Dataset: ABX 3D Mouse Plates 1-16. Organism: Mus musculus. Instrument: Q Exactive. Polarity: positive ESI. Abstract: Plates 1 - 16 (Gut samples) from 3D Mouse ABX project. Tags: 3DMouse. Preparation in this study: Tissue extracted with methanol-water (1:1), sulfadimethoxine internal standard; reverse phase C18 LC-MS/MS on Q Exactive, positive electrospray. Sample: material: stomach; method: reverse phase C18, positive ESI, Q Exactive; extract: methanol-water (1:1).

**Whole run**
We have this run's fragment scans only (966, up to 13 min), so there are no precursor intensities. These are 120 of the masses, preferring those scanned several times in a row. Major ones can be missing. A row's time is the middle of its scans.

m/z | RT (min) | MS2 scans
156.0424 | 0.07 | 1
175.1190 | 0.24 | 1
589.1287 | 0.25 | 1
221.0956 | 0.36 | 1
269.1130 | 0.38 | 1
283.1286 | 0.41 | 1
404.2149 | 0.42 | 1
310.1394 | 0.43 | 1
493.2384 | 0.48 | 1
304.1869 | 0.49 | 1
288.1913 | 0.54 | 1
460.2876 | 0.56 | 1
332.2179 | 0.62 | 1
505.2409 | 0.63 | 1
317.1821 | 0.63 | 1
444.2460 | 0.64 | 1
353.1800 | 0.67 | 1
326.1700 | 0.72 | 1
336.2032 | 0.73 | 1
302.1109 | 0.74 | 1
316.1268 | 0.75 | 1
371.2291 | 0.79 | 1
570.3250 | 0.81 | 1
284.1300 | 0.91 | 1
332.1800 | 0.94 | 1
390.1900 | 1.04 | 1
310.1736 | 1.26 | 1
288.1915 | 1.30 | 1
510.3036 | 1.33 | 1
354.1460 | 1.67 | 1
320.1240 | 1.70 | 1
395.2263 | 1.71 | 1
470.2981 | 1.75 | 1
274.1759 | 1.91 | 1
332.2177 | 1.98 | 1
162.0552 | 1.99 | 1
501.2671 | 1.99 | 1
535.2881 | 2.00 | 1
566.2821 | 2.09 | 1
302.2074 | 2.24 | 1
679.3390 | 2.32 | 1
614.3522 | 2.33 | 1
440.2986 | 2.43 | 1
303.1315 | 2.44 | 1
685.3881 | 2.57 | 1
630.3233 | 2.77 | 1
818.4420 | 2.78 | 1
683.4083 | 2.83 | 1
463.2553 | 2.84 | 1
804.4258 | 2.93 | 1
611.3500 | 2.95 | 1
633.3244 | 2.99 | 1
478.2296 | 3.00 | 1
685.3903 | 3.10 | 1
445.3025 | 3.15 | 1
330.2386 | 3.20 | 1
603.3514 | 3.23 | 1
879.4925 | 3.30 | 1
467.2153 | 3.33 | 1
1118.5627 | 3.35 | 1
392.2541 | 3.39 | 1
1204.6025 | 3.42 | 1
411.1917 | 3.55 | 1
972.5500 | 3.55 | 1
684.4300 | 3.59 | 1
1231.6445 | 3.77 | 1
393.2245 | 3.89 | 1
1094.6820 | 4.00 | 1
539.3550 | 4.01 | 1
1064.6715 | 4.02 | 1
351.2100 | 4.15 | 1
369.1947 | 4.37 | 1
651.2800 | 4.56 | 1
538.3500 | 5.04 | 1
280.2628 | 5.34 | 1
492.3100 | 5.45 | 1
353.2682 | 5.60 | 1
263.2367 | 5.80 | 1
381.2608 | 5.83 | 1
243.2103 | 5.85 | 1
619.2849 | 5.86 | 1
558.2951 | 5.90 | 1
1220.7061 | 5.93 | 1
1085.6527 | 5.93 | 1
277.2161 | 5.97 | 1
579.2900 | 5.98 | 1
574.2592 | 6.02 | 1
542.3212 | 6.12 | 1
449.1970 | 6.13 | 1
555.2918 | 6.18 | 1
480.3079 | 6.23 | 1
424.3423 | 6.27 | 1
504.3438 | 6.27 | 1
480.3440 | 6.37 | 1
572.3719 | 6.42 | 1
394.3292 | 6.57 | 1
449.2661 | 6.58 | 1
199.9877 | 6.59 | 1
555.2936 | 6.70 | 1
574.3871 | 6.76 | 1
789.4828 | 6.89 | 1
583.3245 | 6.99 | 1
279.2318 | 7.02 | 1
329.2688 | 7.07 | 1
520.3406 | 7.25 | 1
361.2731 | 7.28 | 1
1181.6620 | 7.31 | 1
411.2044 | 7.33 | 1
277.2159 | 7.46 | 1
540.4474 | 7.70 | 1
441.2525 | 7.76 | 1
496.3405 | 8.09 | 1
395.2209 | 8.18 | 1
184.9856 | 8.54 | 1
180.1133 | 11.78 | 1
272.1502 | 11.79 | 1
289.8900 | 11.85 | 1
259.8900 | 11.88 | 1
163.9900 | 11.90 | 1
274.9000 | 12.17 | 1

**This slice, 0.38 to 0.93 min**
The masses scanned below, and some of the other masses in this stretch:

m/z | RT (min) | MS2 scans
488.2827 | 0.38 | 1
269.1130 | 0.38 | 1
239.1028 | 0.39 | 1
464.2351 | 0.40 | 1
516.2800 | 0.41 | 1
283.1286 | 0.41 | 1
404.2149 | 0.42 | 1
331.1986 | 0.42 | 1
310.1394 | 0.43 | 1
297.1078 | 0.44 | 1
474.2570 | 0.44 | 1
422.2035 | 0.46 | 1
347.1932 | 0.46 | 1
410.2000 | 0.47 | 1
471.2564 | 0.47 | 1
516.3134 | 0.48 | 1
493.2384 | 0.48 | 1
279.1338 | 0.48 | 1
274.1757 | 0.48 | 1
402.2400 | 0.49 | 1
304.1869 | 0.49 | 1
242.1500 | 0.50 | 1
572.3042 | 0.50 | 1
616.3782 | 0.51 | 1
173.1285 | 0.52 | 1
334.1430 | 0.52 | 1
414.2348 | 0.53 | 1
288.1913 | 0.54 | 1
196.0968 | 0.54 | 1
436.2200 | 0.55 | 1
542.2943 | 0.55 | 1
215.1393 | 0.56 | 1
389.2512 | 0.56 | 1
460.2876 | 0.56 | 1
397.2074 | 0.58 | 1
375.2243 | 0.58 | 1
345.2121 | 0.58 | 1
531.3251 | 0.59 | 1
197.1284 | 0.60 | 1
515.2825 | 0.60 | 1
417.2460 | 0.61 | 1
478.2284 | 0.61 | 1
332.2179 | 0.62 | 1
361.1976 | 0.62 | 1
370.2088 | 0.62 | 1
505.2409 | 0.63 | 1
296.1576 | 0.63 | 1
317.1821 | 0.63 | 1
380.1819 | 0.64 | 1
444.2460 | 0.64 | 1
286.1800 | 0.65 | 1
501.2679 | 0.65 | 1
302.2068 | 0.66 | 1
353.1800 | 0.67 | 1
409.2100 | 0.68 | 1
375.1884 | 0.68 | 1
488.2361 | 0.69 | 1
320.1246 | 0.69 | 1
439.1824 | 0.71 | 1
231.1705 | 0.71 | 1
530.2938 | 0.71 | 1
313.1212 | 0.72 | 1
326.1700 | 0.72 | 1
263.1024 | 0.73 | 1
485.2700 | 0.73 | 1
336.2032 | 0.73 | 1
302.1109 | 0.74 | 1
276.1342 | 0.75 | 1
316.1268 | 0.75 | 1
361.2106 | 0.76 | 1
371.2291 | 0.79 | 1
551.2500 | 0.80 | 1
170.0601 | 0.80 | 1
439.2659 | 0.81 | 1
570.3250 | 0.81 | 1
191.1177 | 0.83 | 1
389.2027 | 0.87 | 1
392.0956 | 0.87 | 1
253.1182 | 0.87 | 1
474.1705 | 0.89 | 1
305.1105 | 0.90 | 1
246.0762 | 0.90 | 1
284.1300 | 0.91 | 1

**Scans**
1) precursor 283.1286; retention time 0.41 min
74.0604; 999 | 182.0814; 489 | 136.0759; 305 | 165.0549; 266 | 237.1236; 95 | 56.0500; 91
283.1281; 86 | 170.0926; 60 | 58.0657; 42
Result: [M+H]+ of C13H18N2O5; probably Thr-Tyr, CC(O)C(N)C(=O)NC(Cc1ccc(O)cc1)C(=O)O or a near isomer. Likely class: Carboxylic acids and derivatives.
Peak assignments:
  56.0500 = C3H6N+
  58.0657 = C3H8N+
  74.0604 = C3H8NO+
  136.0759 = C8H10NO+ (loss of C5H9NO4)
  165.0549 = C9H9O3+ (loss of C4H10N2O2)
  182.0814 = C9H12NO3+ (loss of C4H7NO2)
  237.1236 = C12H17N2O3+ (loss of CH2O2)
  283.1281 = C13H19N2O5+ (precursor)

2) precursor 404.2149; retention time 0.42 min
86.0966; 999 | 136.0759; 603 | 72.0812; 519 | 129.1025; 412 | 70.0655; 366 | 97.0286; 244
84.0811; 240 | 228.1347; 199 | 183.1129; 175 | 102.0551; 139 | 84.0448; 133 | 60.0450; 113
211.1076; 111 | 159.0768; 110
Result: Ion formula probably C16H30N5O7+. A better scan would help confirm this.
Chance of each structure for C16H29N5O7 [M+H]+:
  CC(NC(=O)C(N)C(C)C)C(=O)NC(CCC(N)=O)C(=O)NC(CO)C(=O)O (8%)
  CC(NC(=O)C(N)CCC(N)=O)C(=O)NC(C(=O)NC(CO)C(=O)O)C(C)C (in silico) (4%)
  none of these (88%)
Peak assignments:
  60.0450 = C2H6NO+
  70.0655 = C4H8N+
  72.0812 = C4H10N+
  84.0448 = C4H6NO+
  84.0811 = C5H10N+
  86.0966 = C5H12N+
  97.0286 = C5H5O2+
  102.0551 = C4H8NO2+
  129.1025 = C6H13N2O+
  136.0759 = C8H10NO+
  159.0768 = C6H11N2O3+
  183.1129 = C9H15N2O2+
  211.1076 = C10H15N2O3+ (loss of C6H15N3O4)
  228.1347 = C10H18N3O3+ (loss of C6H12N2O4)

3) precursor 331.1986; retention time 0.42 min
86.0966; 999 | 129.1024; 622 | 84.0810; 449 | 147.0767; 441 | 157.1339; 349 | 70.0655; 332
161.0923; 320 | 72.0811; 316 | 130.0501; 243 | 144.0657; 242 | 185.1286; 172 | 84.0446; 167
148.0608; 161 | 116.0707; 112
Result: Ion C14H27N4O5+, likely [M+H]+ of C14H26N4O5; structure open. A better scan would help confirm this.
Chance of each structure for C14H26N4O5 [M+H]+:
  Ala-Gln-Ile, CCC(C)C(NC(=O)C(CCC(N)=O)NC(=O)C(C)N)C(=O)O (6%)
  Ala-Gln-Leu, CC(C)CC(NC(=O)C(CCC(N)=O)NC(=O)C(C)N)C(=O)O (4%)
  none of these (90%)
Peak assignments:
  70.0655 = C4H8N+
  72.0811 = C4H10N+
  84.0446 = C4H6NO+
  84.0810 = C5H10N+
  86.0966 = C5H12N+
  116.0707 = C5H10NO2+
  129.1024 = C6H13N2O+
  130.0501 = C5H8NO3+
  144.0657 = C6H10NO3+ (loss of C8H17N3O2)
  147.0767 = C5H11N2O3+ (loss of C9H16N2O2)
  148.0608 = C5H10NO4+ (loss of C9H17N3O)
  157.1339 = C8H17N2O+ (loss of C6H10N2O4)
  161.0923 = C6H13N2O3+ (loss of C8H14N2O2)
  185.1286 = C9H17N2O2+ (loss of C5H10N2O3)

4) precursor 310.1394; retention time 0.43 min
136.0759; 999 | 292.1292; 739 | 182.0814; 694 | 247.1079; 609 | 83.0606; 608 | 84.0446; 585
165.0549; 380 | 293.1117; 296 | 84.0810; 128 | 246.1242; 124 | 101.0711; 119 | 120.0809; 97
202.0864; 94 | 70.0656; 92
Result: [M+H]+ of C14H19N3O5; probably Gln-Tyr, NC(=O)CCC(N)C(=O)NC(Cc1ccc(O)cc1)C(=O)O or a near isomer. Likely class: Carboxylic acids and derivatives.
Peak assignments:
  70.0656 = C4H8N+
  83.0606 = C4H7N2+
  84.0446 = C4H6NO+
  84.0810 = C5H10N+
  101.0711 = C4H9N2O+
  120.0809 = C8H10N+ (loss of C6H10N2O5)
  136.0759 = C8H10NO+ (loss of C6H10N2O4)
  165.0549 = C9H9O3+ (loss of C5H11N3O2)
  182.0814 = C9H12NO3+ (loss of C5H8N2O2)
  202.0864 = C12H12NO2+ (loss of C2H8N2O3)
  246.1242 = C13H16N3O2+ (loss of CH2O2 + H2O)
  247.1079 = C13H15N2O3+ (loss of CH5NO2)
  292.1292 = C14H18N3O4+ (loss of H2O)

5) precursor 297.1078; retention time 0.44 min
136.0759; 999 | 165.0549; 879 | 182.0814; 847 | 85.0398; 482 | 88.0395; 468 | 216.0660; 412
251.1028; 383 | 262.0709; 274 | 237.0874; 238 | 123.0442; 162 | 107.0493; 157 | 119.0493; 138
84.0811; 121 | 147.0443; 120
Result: [M+H]+ of C13H16N2O6; probably Aspartyltyrosine, NC(CC(=O)O)C(=O)NC(Cc1ccc(O)cc1)C(=O)O or a near isomer. Likely class: Carboxylic acids and derivatives.
Peak assignments:
  84.0811 = C5H10N+
  85.0398 = C3H5N2O+
  88.0395 = C3H6NO2+
  107.0493 = C7H7O+ (loss of C6H10N2O5)
  119.0493 = C8H7O+ (loss of C5H10N2O5)
  123.0442 = C7H7O2+ (loss of C6H10N2O4)
  136.0759 = C8H10NO+ (loss of C5H7NO5)
  147.0443 = C9H7O2+ (loss of C4H10N2O4)
  165.0549 = C9H9O3+ (loss of C4H8N2O3)
  182.0814 = C9H12NO3+ (loss of C4H5NO3)
  216.0660 = C12H10NO3+
  237.0874 = C11H13N2O4+ (loss of C2H4O2)
  251.1028 = C12H15N2O4+ (loss of CH2O2)
  262.0709 = C13H12NO5+ (loss of H2O + NH3)

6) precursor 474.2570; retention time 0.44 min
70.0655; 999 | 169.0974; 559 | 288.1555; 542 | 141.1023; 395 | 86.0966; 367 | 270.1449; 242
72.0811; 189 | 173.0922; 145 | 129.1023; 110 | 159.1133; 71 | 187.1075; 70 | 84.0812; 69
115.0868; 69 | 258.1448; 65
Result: Ion formula probably C20H36N5O8+.
Chance of each structure for C20H35N5O8 [M+H]+:
  CC(NC(=O)C1CCCN1C(=O)C(CO)NC(=O)C(N)C(C)C)C(=O)NC(C(=O)O)C(C)O (in silico) (15%)
  none of these (85%)
Peak assignments:
  70.0655 = C4H8N+
  72.0811 = C4H10N+
  84.0812 = C5H10N+
  86.0966 = C5H12N+
  115.0868 = C5H11N2O+
  129.1023 = C6H13N2O+
  141.1023 = C7H13N2O+
  159.1133 = C7H15N2O2+
  169.0974 = C8H13N2O2+
  173.0922 = C7H13N2O3+
  187.1075 = C8H15N2O3+
  258.1448 = C11H20N3O4+
  270.1449 = C12H20N3O4+
  288.1555 = C12H22N3O5+ (loss of C8H14N2O3)

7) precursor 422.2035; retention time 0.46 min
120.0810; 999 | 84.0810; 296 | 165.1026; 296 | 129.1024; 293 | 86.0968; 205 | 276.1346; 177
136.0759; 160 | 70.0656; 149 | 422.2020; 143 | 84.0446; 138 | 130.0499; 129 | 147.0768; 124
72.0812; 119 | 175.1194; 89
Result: [M+H]+ of C19H27N5O6; probably Phe-Gln-Gln, NC(=O)CCC(NC(=O)C(CCC(N)=O)NC(=O)C(N)Cc1ccccc1)C(=O)O or a near isomer. Likely class: Polypeptides.
Peak assignments:
  70.0656 = C4H8N+
  72.0812 = C4H10N+
  84.0446 = C4H6NO+
  84.0810 = C5H10N+
  86.0968 = C5H12N+
  120.0810 = C8H10N+
  129.1024 = C6H13N2O+
  130.0499 = C5H8NO3+
  136.0759 = C8H10NO+
  147.0768 = C5H11N2O3+
  165.1026 = C9H13N2O+
  175.1194 = C6H15N4O2+
  276.1346 = C14H18N3O3+ (loss of C5H10N2O3)
  422.2020 = C19H28N5O6+ (precursor)

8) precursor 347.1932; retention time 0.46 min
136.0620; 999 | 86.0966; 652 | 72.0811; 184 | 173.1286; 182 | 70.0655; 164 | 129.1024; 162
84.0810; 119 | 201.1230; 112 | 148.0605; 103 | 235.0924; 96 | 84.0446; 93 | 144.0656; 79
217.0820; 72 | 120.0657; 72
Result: Ion formula probably C14H27N4O6+.
Peak assignments:
  70.0655 = C4H8N+
  72.0811 = C4H10N+
  84.0446 = C4H6NO+
  84.0810 = C5H10N+
  86.0966 = C5H12N+
  120.0657 = C4H10NO3+
  129.1024 = C6H13N2O+
  144.0656 = C6H10NO3+
  148.0605 = C5H10NO4+ (loss of C9H17N3O2)
  173.1286 = C8H17N2O2+ (loss of C6H10N2O4)
  201.1230 = C9H17N2O3+ (loss of C5H10N2O3)
  217.0820 = C8H13N2O5+ (loss of C6H14N2O)
  235.0924 = C8H15N2O6+ (loss of C6H12N2)

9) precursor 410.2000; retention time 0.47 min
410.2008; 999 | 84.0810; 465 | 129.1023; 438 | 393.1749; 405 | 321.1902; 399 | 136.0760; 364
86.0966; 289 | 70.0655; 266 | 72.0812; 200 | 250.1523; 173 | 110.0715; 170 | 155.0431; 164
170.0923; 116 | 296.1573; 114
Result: Ion C16H29N5NaO6+, likely [M+Na]+ of C16H29N5O6; structure open. A better scan would help confirm this.
Peak assignments:
  70.0655 = C4H8N+
  72.0812 = C4H10N+
  84.0810 = C5H10N+
  86.0966 = C5H12N+
  110.0715 = C5H8N3+
  129.1023 = C6H13N2O+
  136.0760 = C8H10NO+
  155.0431 = C4H8N2NaO3+
  170.0923 = C7H12N3O2+
  321.1902 = C14H26N4NaO3+ (loss of C2H3NO3)
  393.1749 = C16H26N4NaO6+ (loss of NH3)
  410.2008 = C16H29N5NaO6+ (precursor)

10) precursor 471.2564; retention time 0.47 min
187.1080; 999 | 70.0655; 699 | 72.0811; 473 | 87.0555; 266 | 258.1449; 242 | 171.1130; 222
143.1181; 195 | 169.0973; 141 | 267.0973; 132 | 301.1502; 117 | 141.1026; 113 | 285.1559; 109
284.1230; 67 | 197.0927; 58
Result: Ion C20H35N6O7+, likely [M+H]+ of C20H34N6O7; structure open. Likely class: Polypeptides.
Peak assignments:
  70.0655 = C4H8N+
  72.0811 = C4H10N+
  87.0555 = C3H7N2O+
  141.1026 = C7H13N2O+
  143.1181 = C7H15N2O+
  169.0973 = C8H13N2O2+
  171.1130 = C8H15N2O2+
  187.1080 = C8H15N2O3+
  197.0927 = C9H13N2O3+
  258.1449 = C11H20N3O4+
  267.0973 = C12H15N2O5+
  285.1559 = C12H21N4O4+ (loss of C8H14N2O3)
  301.1502 = C12H21N4O5+ (loss of C8H14N2O2)

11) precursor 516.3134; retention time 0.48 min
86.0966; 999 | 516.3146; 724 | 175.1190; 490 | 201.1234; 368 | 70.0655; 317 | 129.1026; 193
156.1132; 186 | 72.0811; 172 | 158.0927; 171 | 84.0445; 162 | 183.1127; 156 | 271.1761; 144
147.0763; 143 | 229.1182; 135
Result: Ion formula C22H42N7O7+; adduct and structure open. Likely class: Polypeptides. A better scan would help confirm this.
Peak assignments:
  70.0655 = C4H8N+
  72.0811 = C4H10N+
  84.0445 = C4H6NO+
  86.0966 = C5H12N+
  129.1026 = C6H13N2O+
  147.0763 = C5H11N2O3+
  156.1132 = C7H14N3O+
  158.0927 = C6H12N3O2+
  175.1190 = C6H15N4O2+
  183.1127 = C9H15N2O2+
  201.1234 = C9H17N2O3+
  229.1182 = C10H17N2O4+
  271.1761 = C12H23N4O3+
  516.3146 = C22H42N7O7+ (precursor)

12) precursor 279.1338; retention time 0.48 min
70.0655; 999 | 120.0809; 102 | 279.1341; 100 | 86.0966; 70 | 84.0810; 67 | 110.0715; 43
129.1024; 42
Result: [M+H]+ of C14H18N2O4; a weak lead is prolyltyrosine, O=C(O)C(Cc1ccc(O)cc1)NC(=O)C1CCCN1 or something close to it. Likely class: Carboxylic acids and derivatives.
Peak assignments:
  70.0655 = C4H8N+
  84.0810 = C5H10N+ (loss of C9H9NO4)
  86.0966 = C5H12N+ (loss of C9H7NO4)
  120.0809 = C8H10N+ (loss of C6H9NO4)
  129.1024 = C6H13N2O+ (loss of C8H6O3)
  279.1341 = C14H19N2O4+ (precursor)

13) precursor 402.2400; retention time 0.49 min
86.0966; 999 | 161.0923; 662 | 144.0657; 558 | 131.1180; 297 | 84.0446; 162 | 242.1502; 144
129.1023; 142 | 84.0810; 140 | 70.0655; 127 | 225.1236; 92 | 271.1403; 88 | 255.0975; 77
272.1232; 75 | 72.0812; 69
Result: Fragments with one fitting formula: 161.0923 C6H13N2O3+, 144.0657 C6H10NO3+, 131.1180 C6H15N2O+, 129.1023 C6H13N2O+, 86.0966 C5H12N+, 84.0810 C5H10N+, 84.0446 C4H6NO+, 72.0812 C4H10N+, 70.0655 C4H8N+.

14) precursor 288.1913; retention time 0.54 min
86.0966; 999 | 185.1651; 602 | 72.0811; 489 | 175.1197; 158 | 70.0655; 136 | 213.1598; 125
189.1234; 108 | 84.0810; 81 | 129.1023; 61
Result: [M+H]+ of C13H25N3O4; a weak lead is Ile-Val-Gly, CCC(C)C(N)C(=O)NC(C(=O)NCC(=O)O)C(C)C or something close to it. Likely class: Polypeptides.
Chance of each structure for C13H25N3O4 [M+H]+:
  Ile-Val-Gly, CCC(C)C(N)C(=O)NC(C(=O)NCC(=O)O)C(C)C (43%)
  Val-Ile-Gly, CCC(C)C(NC(=O)C(N)C(C)C)C(=O)NCC(=O)O (4%)
  none of these (53%)
Peak assignments:
  70.0655 = C4H8N+
  72.0811 = C4H10N+
  84.0810 = C5H10N+
  86.0966 = C5H12N+
  129.1023 = C6H13N2O+ (loss of C7H13NO3)
  185.1651 = C10H21N2O+ (loss of C3H5NO3)
  189.1234 = C8H17N2O3+ (loss of C5H9NO)
  213.1598 = C11H21N2O2+ (loss of C2H5NO2)

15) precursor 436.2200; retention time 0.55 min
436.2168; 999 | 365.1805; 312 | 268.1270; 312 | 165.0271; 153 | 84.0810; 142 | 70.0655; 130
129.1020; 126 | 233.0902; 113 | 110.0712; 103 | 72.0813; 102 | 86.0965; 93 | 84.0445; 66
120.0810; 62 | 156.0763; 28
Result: Fragments with one fitting formula: 156.0763 C6H10N3O2+, 120.0810 C8H10N+, 110.0712 C5H8N3+, 86.0965 C5H12N+, 84.0810 C5H10N+, 84.0445 C4H6NO+, 72.0813 C4H10N+, 70.0655 C4H8N+.

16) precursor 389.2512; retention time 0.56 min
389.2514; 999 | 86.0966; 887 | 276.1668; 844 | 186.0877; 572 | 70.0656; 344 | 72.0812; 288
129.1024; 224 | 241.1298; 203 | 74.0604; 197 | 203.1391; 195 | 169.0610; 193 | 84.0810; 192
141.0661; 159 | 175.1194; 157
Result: Ion formula probably C16H33N6O5+.
Peak assignments:
  70.0656 = C4H8N+
  72.0812 = C4H10N+
  74.0604 = C3H8NO+
  84.0810 = C5H10N+
  86.0966 = C5H12N+
  129.1024 = C6H13N2O+
  141.0661 = C6H9N2O2+
  169.0610 = C7H9N2O3+
  175.1194 = C6H15N4O2+
  186.0877 = C7H12N3O3+
  203.1391 = C9H19N2O3+ (loss of C7H14N4O2)
  241.1298 = C10H17N4O3+ (loss of C6H16N2O2)
  276.1668 = C10H22N5O4+ (loss of C6H11NO)
  389.2514 = C16H33N6O5+ (precursor)

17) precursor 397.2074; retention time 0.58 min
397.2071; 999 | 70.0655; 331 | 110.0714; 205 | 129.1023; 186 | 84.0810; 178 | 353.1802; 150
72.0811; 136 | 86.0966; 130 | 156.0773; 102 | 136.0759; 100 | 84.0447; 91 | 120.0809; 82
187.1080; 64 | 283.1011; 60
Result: Ion formula probably C16H30N4NaO6+.
Peak assignments:
  70.0655 = C4H8N+
  72.0811 = C4H10N+
  84.0447 = C4H6NO+
  84.0810 = C5H10N+
  86.0966 = C5H12N+
  110.0714 = C5H8N3+
  120.0809 = C8H10N+
  129.1023 = C6H13N2O+
  136.0759 = C8H10NO+
  156.0773 = C6H10N3O2+
  187.1080 = C8H15N2O3+
  283.1011 = C9H16N4NaO5+ (loss of C7H14O)
  353.1802 = C14H26N4NaO5+ (loss of C2H4O)
  397.2071 = C16H30N4NaO6+ (precursor)

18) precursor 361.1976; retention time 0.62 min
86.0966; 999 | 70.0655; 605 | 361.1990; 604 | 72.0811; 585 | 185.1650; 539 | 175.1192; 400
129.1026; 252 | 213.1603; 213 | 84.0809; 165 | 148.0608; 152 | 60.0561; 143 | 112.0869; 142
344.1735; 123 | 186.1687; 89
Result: Ion formula probably C17H25N6O3+. Likely class: Carboxylic acids and derivatives.
Chance of each structure for C17H24N6O3 [M+H]+:
  N=C(N)NCCCC(N)C(=O)NC(Cc1c[nH]c2ccccc12)C(=O)O (39%)
  tryptophylarginine, NC(N)=NCCCC(NC(=O)C(N)Cc1c[nH]c2ccccc12)C(=O)O (3%)
  none of these (58%)
Peak assignments:
  70.0655 = C4H8N+
  72.0811 = C4H10N+
  84.0809 = C5H10N+
  86.0966 = C5H12N+
  112.0869 = C5H10N3+
  129.1026 = C6H13N2O+
  175.1192 = C6H15N4O2+ (loss of C11H10N2O)
  185.1650 = C10H21N2O+ (loss of C7H4N4O2)
  213.1603 = C11H21N2O2+ (loss of C6H4N4O)
  344.1735 = C17H22N5O3+ (loss of NH3)
  361.1990 = C17H25N6O3+ (precursor)

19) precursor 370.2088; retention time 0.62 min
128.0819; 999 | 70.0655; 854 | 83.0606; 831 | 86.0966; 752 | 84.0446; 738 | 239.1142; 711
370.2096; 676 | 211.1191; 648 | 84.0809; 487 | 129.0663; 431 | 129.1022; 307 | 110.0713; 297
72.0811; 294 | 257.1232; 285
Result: Ion formula probably C16H28N5O5+.
Peak assignments:
  70.0655 = C4H8N+
  72.0811 = C4H10N+
  83.0606 = C4H7N2+
  84.0446 = C4H6NO+
  84.0809 = C5H10N+
  86.0966 = C5H12N+
  110.0713 = C5H8N3+
  128.0819 = C5H10N3O+
  129.0663 = C5H9N2O2+
  129.1022 = C6H13N2O+
  211.1191 = C9H15N4O2+ (loss of C7H13NO3)
  239.1142 = C10H15N4O3+ (loss of C6H13NO2)
  370.2096 = C16H28N5O5+ (precursor)

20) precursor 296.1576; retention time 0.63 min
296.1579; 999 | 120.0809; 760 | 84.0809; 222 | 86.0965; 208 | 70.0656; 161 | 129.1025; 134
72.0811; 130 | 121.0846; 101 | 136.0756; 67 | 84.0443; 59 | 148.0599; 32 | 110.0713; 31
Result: Ion C12H23N3NaO4+, likely [M+Na]+ of C12H23N3O4; structure open. A better scan would help confirm this.
Peak assignments:
  70.0656 = C4H8N+
  72.0811 = C4H10N+
  84.0443 = C4H6NO+
  84.0809 = C5H10N+
  86.0965 = C5H12N+
  110.0713 = C5H8N3+ (loss of C7H15NaO4)
  120.0809 = C8H10N+
  129.1025 = C6H13N2O+ (loss of C6H10NNaO3)
  136.0756 = C8H10NO+
  148.0599 = C5H10NO4+ (loss of C7H13N2Na)
  296.1579 = C12H23N3NaO4+ (precursor)

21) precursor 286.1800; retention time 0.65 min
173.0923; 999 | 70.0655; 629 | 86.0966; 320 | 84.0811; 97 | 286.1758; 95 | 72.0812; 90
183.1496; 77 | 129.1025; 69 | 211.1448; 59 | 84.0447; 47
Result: Fragments with one fitting formula: 86.0966 C5H12N+, 84.0811 C5H10N+, 72.0812 C4H10N+, 70.0655 C4H8N+.

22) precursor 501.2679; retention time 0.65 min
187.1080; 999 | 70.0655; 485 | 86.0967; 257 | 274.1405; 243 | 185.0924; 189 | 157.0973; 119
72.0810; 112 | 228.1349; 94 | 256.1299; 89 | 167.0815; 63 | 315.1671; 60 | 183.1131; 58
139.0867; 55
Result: Ion formula probably C21H37N6O8+. Likely class: Polypeptides.
Peak assignments:
  70.0655 = C4H8N+
  72.0810 = C4H10N+
  86.0967 = C5H12N+
  139.0867 = C7H11N2O+
  157.0973 = C7H13N2O2+
  167.0815 = C8H11N2O2+
  183.1131 = C9H15N2O2+
  185.0924 = C8H13N2O3+
  187.1080 = C8H15N2O3+
  228.1349 = C10H18N3O3+
  256.1299 = C11H18N3O4+
  274.1405 = C11H20N3O5+
  315.1671 = C13H23N4O5+ (loss of C8H14N2O3)

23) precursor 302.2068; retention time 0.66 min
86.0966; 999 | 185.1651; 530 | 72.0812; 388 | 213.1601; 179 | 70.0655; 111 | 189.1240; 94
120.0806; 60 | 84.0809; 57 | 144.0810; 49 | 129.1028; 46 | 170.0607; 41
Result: [M+H]+ of C14H27N3O4; a weak lead is Ile-Val-Ala, CCC(C)C(N)C(=O)NC(C(=O)NC(C)C(=O)O)C(C)C or something close to it.
Chance of each structure for C14H27N3O4 [M+H]+:
  Ile-Val-Ala, CCC(C)C(N)C(=O)NC(C(=O)NC(C)C(=O)O)C(C)C (24%)
  Val-Ile-Ala, CCC(C)C(NC(=O)C(N)C(C)C)C(=O)NC(C)C(=O)O (4%)
  Leu-Val-Ala, CC(C)CC(N)C(=O)NC(C(=O)NC(C)C(=O)O)C(C)C (3%)
  none of these (69%)
Peak assignments:
  70.0655 = C4H8N+
  72.0812 = C4H10N+
  84.0809 = C5H10N+
  86.0966 = C5H12N+
  120.0806 = C8H10N+
  129.1028 = C6H13N2O+ (loss of C8H15NO3)
  144.0810 = C10H10N+
  185.1651 = C10H21N2O+ (loss of C4H7NO3)
  189.1240 = C8H17N2O3+ (loss of C6H11NO)
  213.1601 = C11H21N2O2+ (loss of C3H7NO2)

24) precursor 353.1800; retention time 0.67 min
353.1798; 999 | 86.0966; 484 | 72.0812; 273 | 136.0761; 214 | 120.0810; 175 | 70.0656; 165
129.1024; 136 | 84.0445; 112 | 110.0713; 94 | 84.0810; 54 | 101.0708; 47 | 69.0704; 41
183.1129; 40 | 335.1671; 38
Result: Fragments with one fitting formula: 136.0761 C8H10NO+, 129.1024 C6H13N2O+, 120.0810 C8H10N+, 110.0713 C5H8N3+, 101.0708 C4H9N2O+, 86.0966 C5H12N+, 84.0810 C5H10N+, 84.0445 C4H6NO+, 72.0812 C4H10N+, 70.0656 C4H8N+, 69.0704 C5H9+.

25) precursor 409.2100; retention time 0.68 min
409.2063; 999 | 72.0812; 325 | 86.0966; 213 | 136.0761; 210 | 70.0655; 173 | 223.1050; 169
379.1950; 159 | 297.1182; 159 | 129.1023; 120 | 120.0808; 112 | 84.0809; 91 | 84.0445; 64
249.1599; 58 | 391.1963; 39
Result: Fragments with one fitting formula: 136.0761 C8H10NO+, 129.1023 C6H13N2O+, 120.0808 C8H10N+, 86.0966 C5H12N+, 84.0809 C5H10N+, 84.0445 C4H6NO+, 72.0812 C4H10N+, 70.0655 C4H8N+.

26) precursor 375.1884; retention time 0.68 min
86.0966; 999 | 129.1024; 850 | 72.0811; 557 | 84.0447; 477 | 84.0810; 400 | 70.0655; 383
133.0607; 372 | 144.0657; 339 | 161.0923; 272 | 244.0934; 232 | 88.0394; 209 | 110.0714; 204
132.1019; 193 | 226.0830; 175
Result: Ion C15H27N4O7+, likely [M+H]+ of C15H26N4O7; structure open.
Chance of each structure for C15H26N4O7 [M+H]+:
  Gln-Asp-Ile, CCC(C)C(NC(=O)C(CC(=O)O)NC(=O)C(N)CCC(N)=O)C(=O)O (7%)
  Asn-Glu-Ile, CCC(C)C(NC(=O)C(CCC(=O)O)NC(=O)C(N)CC(N)=O)C(=O)O (3%)
  none of these (90%)
Peak assignments:
  70.0655 = C4H8N+
  72.0811 = C4H10N+
  84.0447 = C4H6NO+
  84.0810 = C5H10N+
  86.0966 = C5H12N+
  88.0394 = C3H6NO2+
  110.0714 = C5H8N3+
  129.1024 = C6H13N2O+
  132.1019 = C6H14NO2+
  133.0607 = C4H9N2O3+
  144.0657 = C6H10NO3+
  161.0923 = C6H13N2O3+
  226.0830 = C9H12N3O4+ (loss of C6H15NO3)
  244.0934 = C9H14N3O5+ (loss of C6H13NO2)

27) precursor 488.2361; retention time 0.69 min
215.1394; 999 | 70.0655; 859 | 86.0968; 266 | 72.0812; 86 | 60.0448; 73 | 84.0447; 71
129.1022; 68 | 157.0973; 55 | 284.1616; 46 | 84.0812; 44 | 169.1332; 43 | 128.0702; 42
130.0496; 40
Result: Ion C20H34N5O9+, likely [M+H]+ of C20H33N5O9; structure open.
Peak assignments:
  60.0448 = C2H6NO+
  70.0655 = C4H8N+
  72.0812 = C4H10N+
  84.0447 = C4H6NO+
  84.0812 = C5H10N+
  86.0968 = C5H12N+
  128.0702 = C6H10NO2+
  129.1022 = C6H13N2O+
  130.0496 = C5H8NO3+
  157.0973 = C7H13N2O2+
  169.1332 = C9H17N2O+
  215.1394 = C10H19N2O3+
  284.1616 = C13H22N3O4+

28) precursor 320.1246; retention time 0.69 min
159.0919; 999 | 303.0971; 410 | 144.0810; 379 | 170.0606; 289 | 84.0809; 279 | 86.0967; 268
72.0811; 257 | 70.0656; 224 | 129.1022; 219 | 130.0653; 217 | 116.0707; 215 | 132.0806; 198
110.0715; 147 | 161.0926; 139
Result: [M+H]+ of C15H17N3O5; probably Tryptophyl-Aspartate, NC(Cc1c[nH]c2ccccc12)C(=O)NC(CC(=O)O)C(=O)O or a near isomer. Likely class: Carboxylic acids and derivatives.
Peak assignments:
  70.0656 = C4H8N+
  72.0811 = C4H10N+
  84.0809 = C5H10N+
  86.0967 = C5H12N+
  110.0715 = C5H8N3+
  116.0707 = C5H10NO2+
  129.1022 = C6H13N2O+ (loss of C9H5NO4)
  130.0653 = C9H8N+ (loss of C6H10N2O5)
  132.0806 = C9H10N+ (loss of C6H8N2O5)
  144.0810 = C10H10N+ (loss of C5H8N2O5)
  159.0919 = C10H11N2+ (loss of C5H7NO5)
  161.0926 = C6H13N2O3+ (loss of C9H5NO2)
  170.0606 = C11H8NO+ (loss of C4H10N2O4)
  303.0971 = C15H15N2O5+ (loss of NH3)

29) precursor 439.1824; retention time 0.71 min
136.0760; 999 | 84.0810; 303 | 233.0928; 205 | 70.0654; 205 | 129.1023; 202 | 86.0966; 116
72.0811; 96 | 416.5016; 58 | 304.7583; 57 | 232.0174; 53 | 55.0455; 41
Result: Ion C19H27N4O8+, likely [M+H]+ of C19H26N4O8; structure open.
Peak assignments:
  70.0654 = C4H8N+
  72.0811 = C4H10N+
  84.0810 = C5H10N+
  86.0966 = C5H12N+
  129.1023 = C6H13N2O+
  136.0760 = C8H10NO+
  233.0928 = C12H13N2O3+

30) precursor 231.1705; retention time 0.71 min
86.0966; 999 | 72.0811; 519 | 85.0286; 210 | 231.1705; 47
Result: [M+H]+ of C11H22N2O3; a weak lead is H-Ile-Val-OH, CCC(C)C(N)C(=O)NC(C(=O)O)C(C)C or something close to it. Likely class: Carboxylic acids and derivatives.
Peak assignments:
  72.0811 = C4H10N+ (loss of C7H13NO3)
  85.0286 = C4H5O2+ (loss of C7H18N2O)
  86.0966 = C5H12N+ (loss of C6H11NO3)
  231.1705 = C11H23N2O3+ (precursor)

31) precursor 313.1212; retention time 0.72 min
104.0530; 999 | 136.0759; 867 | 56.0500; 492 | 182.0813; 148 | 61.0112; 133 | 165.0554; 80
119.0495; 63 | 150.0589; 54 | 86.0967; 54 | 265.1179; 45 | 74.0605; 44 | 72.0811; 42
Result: [M+H]+ of C14H20N2O4S; probably Methionyl-tyrosine, CSCCC(N)C(=O)NC(Cc1ccc(O)cc1)C(=O)O or a near isomer. Likely class: Carboxylic acids and derivatives.
Peak assignments:
  56.0500 = C3H6N+
  61.0112 = C2H5S+
  72.0811 = C4H10N+
  74.0605 = C3H8NO+
  86.0967 = C5H12N+
  104.0530 = C4H10NS+
  119.0495 = C8H7O+ (loss of C6H14N2O3S)
  136.0759 = C8H10NO+ (loss of C6H11NO3S)
  150.0589 = C5H12NO2S+ (loss of C9H9NO2)
  165.0554 = C9H9O3+ (loss of C5H12N2OS)
  182.0813 = C9H12NO3+ (loss of C5H9NOS)
  265.1179 = C13H17N2O4+ (loss of CH4S)

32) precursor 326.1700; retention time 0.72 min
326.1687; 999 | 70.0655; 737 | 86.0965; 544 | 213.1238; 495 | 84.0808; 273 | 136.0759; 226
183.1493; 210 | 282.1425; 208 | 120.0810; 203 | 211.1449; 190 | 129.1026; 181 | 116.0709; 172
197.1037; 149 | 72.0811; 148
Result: Ion C13H25N3NaO5+, likely [M+Na]+ of C13H25N3O5; structure open.
Peak assignments:
  70.0655 = C4H8N+
  72.0811 = C4H10N+
  84.0808 = C5H10N+
  86.0965 = C5H12N+
  116.0709 = C5H10NO2+
  120.0810 = C8H10N+
  129.1026 = C6H13N2O+ (loss of C7H12NNaO4)
  136.0759 = C8H10NO+
  183.1493 = C10H19N2O+ (loss of C3H6NNaO4)
  211.1449 = C11H19N2O2+ (loss of C2H6NNaO3)
  213.1238 = C10H17N2O3+ (loss of C3H8NNaO2)
  282.1425 = C11H21N3NaO4+ (loss of C2H4O)
  326.1687 = C13H25N3NaO5+ (precursor)

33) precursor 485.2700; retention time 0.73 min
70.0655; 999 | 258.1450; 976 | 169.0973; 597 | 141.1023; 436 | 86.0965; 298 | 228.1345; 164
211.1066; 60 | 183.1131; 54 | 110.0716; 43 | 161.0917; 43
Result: Ion C21H37N6O7+, likely [M+H]+ of C21H36N6O7; structure open. Likely class: Polypeptides.
Peak assignments:
  70.0655 = C4H8N+
  86.0965 = C5H12N+
  110.0716 = C5H8N3+
  141.1023 = C7H13N2O+
  161.0917 = C6H13N2O3+
  169.0973 = C8H13N2O2+
  183.1131 = C9H15N2O2+
  228.1345 = C10H18N3O3+
  258.1450 = C11H20N3O4+

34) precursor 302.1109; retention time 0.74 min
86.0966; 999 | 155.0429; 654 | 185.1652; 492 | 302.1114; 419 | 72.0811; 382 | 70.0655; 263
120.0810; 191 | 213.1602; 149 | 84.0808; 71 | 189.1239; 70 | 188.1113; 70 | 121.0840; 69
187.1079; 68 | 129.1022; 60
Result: [M+Na]+ of C13H17N3O4; a weak lead is Phe-Asn, NC(=O)CC(NC(=O)C(N)Cc1ccccc1)C(=O)O or something close to it. Likely class: Carboxylic acids and derivatives.
Peak assignments:
  70.0655 = C4H8N+
  72.0811 = C4H10N+
  84.0808 = C5H10N+
  86.0966 = C5H12N+
  120.0810 = C8H10N+ (loss of C5H7N2NaO4)
  129.1022 = C6H13N2O+ (loss of C7H4NNaO3)
  155.0429 = C4H8N2NaO3+ (loss of C9H9NO)
  187.1079 = C8H15N2O3+ (loss of C5H2NNaO)
  302.1114 = C13H17N3NaO4+ (precursor)

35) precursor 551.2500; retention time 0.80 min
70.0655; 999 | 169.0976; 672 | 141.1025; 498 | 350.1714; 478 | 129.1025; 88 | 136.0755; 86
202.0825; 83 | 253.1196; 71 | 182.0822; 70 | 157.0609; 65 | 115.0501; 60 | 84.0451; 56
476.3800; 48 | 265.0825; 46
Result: Fragments with one fitting formula: 169.0976 C8H13N2O2+, 157.0609 C6H9N2O3+, 141.1025 C7H13N2O+, 129.1025 C6H13N2O+, 115.0501 C4H7N2O2+, 84.0451 C4H6NO+, 70.0655 C4H8N+.

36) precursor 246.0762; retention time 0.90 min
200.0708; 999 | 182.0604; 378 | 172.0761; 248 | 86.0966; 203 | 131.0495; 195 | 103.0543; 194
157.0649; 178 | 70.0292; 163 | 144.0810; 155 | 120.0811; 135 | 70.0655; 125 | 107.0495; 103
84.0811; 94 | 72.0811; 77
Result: [M+H]+ of C13H11NO4; best candidate, uncertain: 2-(2,5-dioxopyrrol-1-yl)-3-phenylpropanoic acid, O=C(O)C(Cc1ccccc1)N1C(=O)C=CC1=O.
Chance of each structure for C13H11NO4 [M+H]+:
  2-(2,5-dioxopyrrol-1-yl)-3-phenylpropanoic acid, O=C(O)C(Cc1ccccc1)N1C(=O)C=CC1=O (56%)
  none of these (44%)
Peak assignments:
  70.0292 = C3H4NO+ (loss of C10H8O3)
  103.0543 = C8H7+ (loss of C5H5NO4)
  107.0495 = C7H7O+ (loss of C6H5NO3)
  131.0495 = C9H7O+ (loss of C4H5NO3)
  144.0810 = C10H10N+ (loss of C3H2O4)
  157.0649 = C11H9O+ (loss of C2H3NO3)
  172.0761 = C11H10NO+ (loss of C2H2O3)
  182.0604 = C12H8NO+ (loss of CH2O2 + H2O)
  200.0708 = C12H10NO2+ (loss of CH2O2)

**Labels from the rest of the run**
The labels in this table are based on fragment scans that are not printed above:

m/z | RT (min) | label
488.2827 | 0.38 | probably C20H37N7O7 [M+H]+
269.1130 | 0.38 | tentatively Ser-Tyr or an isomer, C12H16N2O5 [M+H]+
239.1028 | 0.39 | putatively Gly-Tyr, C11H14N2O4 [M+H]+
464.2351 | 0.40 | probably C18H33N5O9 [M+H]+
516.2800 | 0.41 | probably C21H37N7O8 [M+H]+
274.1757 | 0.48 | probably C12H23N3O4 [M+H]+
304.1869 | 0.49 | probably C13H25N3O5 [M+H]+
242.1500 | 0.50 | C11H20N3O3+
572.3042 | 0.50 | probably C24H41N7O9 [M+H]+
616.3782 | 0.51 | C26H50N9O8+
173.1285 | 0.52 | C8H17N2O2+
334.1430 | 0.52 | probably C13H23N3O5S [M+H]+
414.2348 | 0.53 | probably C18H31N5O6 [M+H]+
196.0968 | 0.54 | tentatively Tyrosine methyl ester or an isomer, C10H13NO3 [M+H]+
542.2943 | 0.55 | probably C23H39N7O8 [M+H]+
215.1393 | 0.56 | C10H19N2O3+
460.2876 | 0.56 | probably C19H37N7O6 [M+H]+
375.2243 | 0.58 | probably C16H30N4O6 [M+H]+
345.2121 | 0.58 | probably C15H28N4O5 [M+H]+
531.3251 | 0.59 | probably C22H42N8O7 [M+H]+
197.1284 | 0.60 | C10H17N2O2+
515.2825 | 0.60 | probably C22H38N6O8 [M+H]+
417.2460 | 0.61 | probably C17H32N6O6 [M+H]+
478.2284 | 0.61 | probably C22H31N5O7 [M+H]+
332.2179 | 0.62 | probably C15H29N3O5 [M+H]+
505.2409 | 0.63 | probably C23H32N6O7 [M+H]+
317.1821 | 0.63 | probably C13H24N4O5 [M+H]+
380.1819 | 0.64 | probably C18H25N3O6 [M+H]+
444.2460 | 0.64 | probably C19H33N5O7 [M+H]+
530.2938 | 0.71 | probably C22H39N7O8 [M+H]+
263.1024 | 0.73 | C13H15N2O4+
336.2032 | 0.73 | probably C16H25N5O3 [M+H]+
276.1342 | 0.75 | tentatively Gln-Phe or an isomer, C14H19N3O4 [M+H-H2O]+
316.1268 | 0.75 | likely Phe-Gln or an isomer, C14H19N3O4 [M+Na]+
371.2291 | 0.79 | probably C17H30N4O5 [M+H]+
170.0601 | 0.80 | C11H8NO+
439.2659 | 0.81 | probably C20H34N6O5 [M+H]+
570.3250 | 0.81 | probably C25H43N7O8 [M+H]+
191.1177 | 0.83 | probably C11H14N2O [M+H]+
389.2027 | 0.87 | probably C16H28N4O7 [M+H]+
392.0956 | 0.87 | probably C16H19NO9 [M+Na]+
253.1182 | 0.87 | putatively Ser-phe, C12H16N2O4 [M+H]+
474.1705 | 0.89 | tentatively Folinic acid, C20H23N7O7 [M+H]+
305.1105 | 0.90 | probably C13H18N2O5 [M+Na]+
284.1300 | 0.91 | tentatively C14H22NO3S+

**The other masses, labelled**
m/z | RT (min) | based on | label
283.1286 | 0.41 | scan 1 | likely Thr-Tyr or an isomer, C13H18N2O5 [M+H]+
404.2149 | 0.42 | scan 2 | tentatively C16H30N5O7+
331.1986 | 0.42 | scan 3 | probably C14H26N4O5 [M+H]+
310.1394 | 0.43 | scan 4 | likely Gln-Tyr or an isomer, C14H19N3O5 [M+H]+
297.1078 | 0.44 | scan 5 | likely Aspartyltyrosine or an isomer, C13H16N2O6 [M+H]+
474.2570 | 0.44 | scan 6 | tentatively C20H36N5O8+
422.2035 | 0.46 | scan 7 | likely Phe-Gln-Gln or an isomer, C19H27N5O6 [M+H]+
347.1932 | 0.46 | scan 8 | tentatively C14H27N4O6+
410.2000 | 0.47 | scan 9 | probably C16H29N5O6 [M+Na]+
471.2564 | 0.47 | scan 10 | probably C20H34N6O7 [M+H]+
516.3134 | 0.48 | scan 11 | probably C22H42N7O7+
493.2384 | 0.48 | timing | probably [M+Na]+ of the molecule that gives 471.2564 (C20H34N6O7)
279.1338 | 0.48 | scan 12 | tentatively prolyltyrosine or an isomer, C14H18N2O4 [M+H]+
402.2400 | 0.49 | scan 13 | unlabelled
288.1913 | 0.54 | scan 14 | tentatively Ile-Val-Gly or an isomer, C13H25N3O4 [M+H]+
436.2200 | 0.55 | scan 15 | unlabelled
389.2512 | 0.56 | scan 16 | tentatively C16H33N6O5+
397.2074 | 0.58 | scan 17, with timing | probably [M+Na]+ of the molecule that gives 375.2243 (C16H30N4O6)
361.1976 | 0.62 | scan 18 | tentatively C17H25N6O3+
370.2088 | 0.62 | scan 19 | tentatively C16H28N5O5+
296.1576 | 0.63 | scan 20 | probably C12H23N3O4 [M+Na]+
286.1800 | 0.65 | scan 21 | unlabelled
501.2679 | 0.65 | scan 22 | tentatively C21H37N6O8+
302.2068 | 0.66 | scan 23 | tentatively Ile-Val-Ala or an isomer, C14H27N3O4 [M+H]+
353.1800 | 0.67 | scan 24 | unlabelled
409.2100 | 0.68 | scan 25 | unlabelled
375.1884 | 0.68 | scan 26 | probably C15H26N4O7 [M+H]+
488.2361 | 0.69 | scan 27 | probably C20H33N5O9 [M+H]+
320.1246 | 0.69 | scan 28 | likely Tryptophyl-Aspartate or an isomer, C15H17N3O5 [M+H]+
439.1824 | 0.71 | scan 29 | probably C19H26N4O8 [M+H]+
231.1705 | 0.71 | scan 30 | tentatively H-Ile-Val-OH or an isomer, C11H22N2O3 [M+H]+
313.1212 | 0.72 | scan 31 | likely Methionyl-tyrosine or an isomer, C14H20N2O4S [M+H]+
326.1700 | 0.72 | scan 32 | probably C13H25N3O5 [M+Na]+
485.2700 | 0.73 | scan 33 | probably C21H36N6O7 [M+H]+
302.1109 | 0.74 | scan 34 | tentatively Phe-Asn or an isomer, C13H17N3O4 [M+Na]+
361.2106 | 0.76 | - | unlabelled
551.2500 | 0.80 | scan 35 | unlabelled
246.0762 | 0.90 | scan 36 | tentatively 2-(2,5-dioxopyrrol-1-yl)-3-phenylpropanoic acid, C13H11NO4 [M+H]+

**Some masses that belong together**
- At 0.47 min, 2 masses probably come from one molecule, C20H34N6O7: 471.2564 [M+H]+ and 493.2384 [M+Na]+.
- At 0.58 min, 2 masses probably come from one molecule, C16H30N4O6: 375.2243 [M+H]+ and 397.2074 [M+Na]+.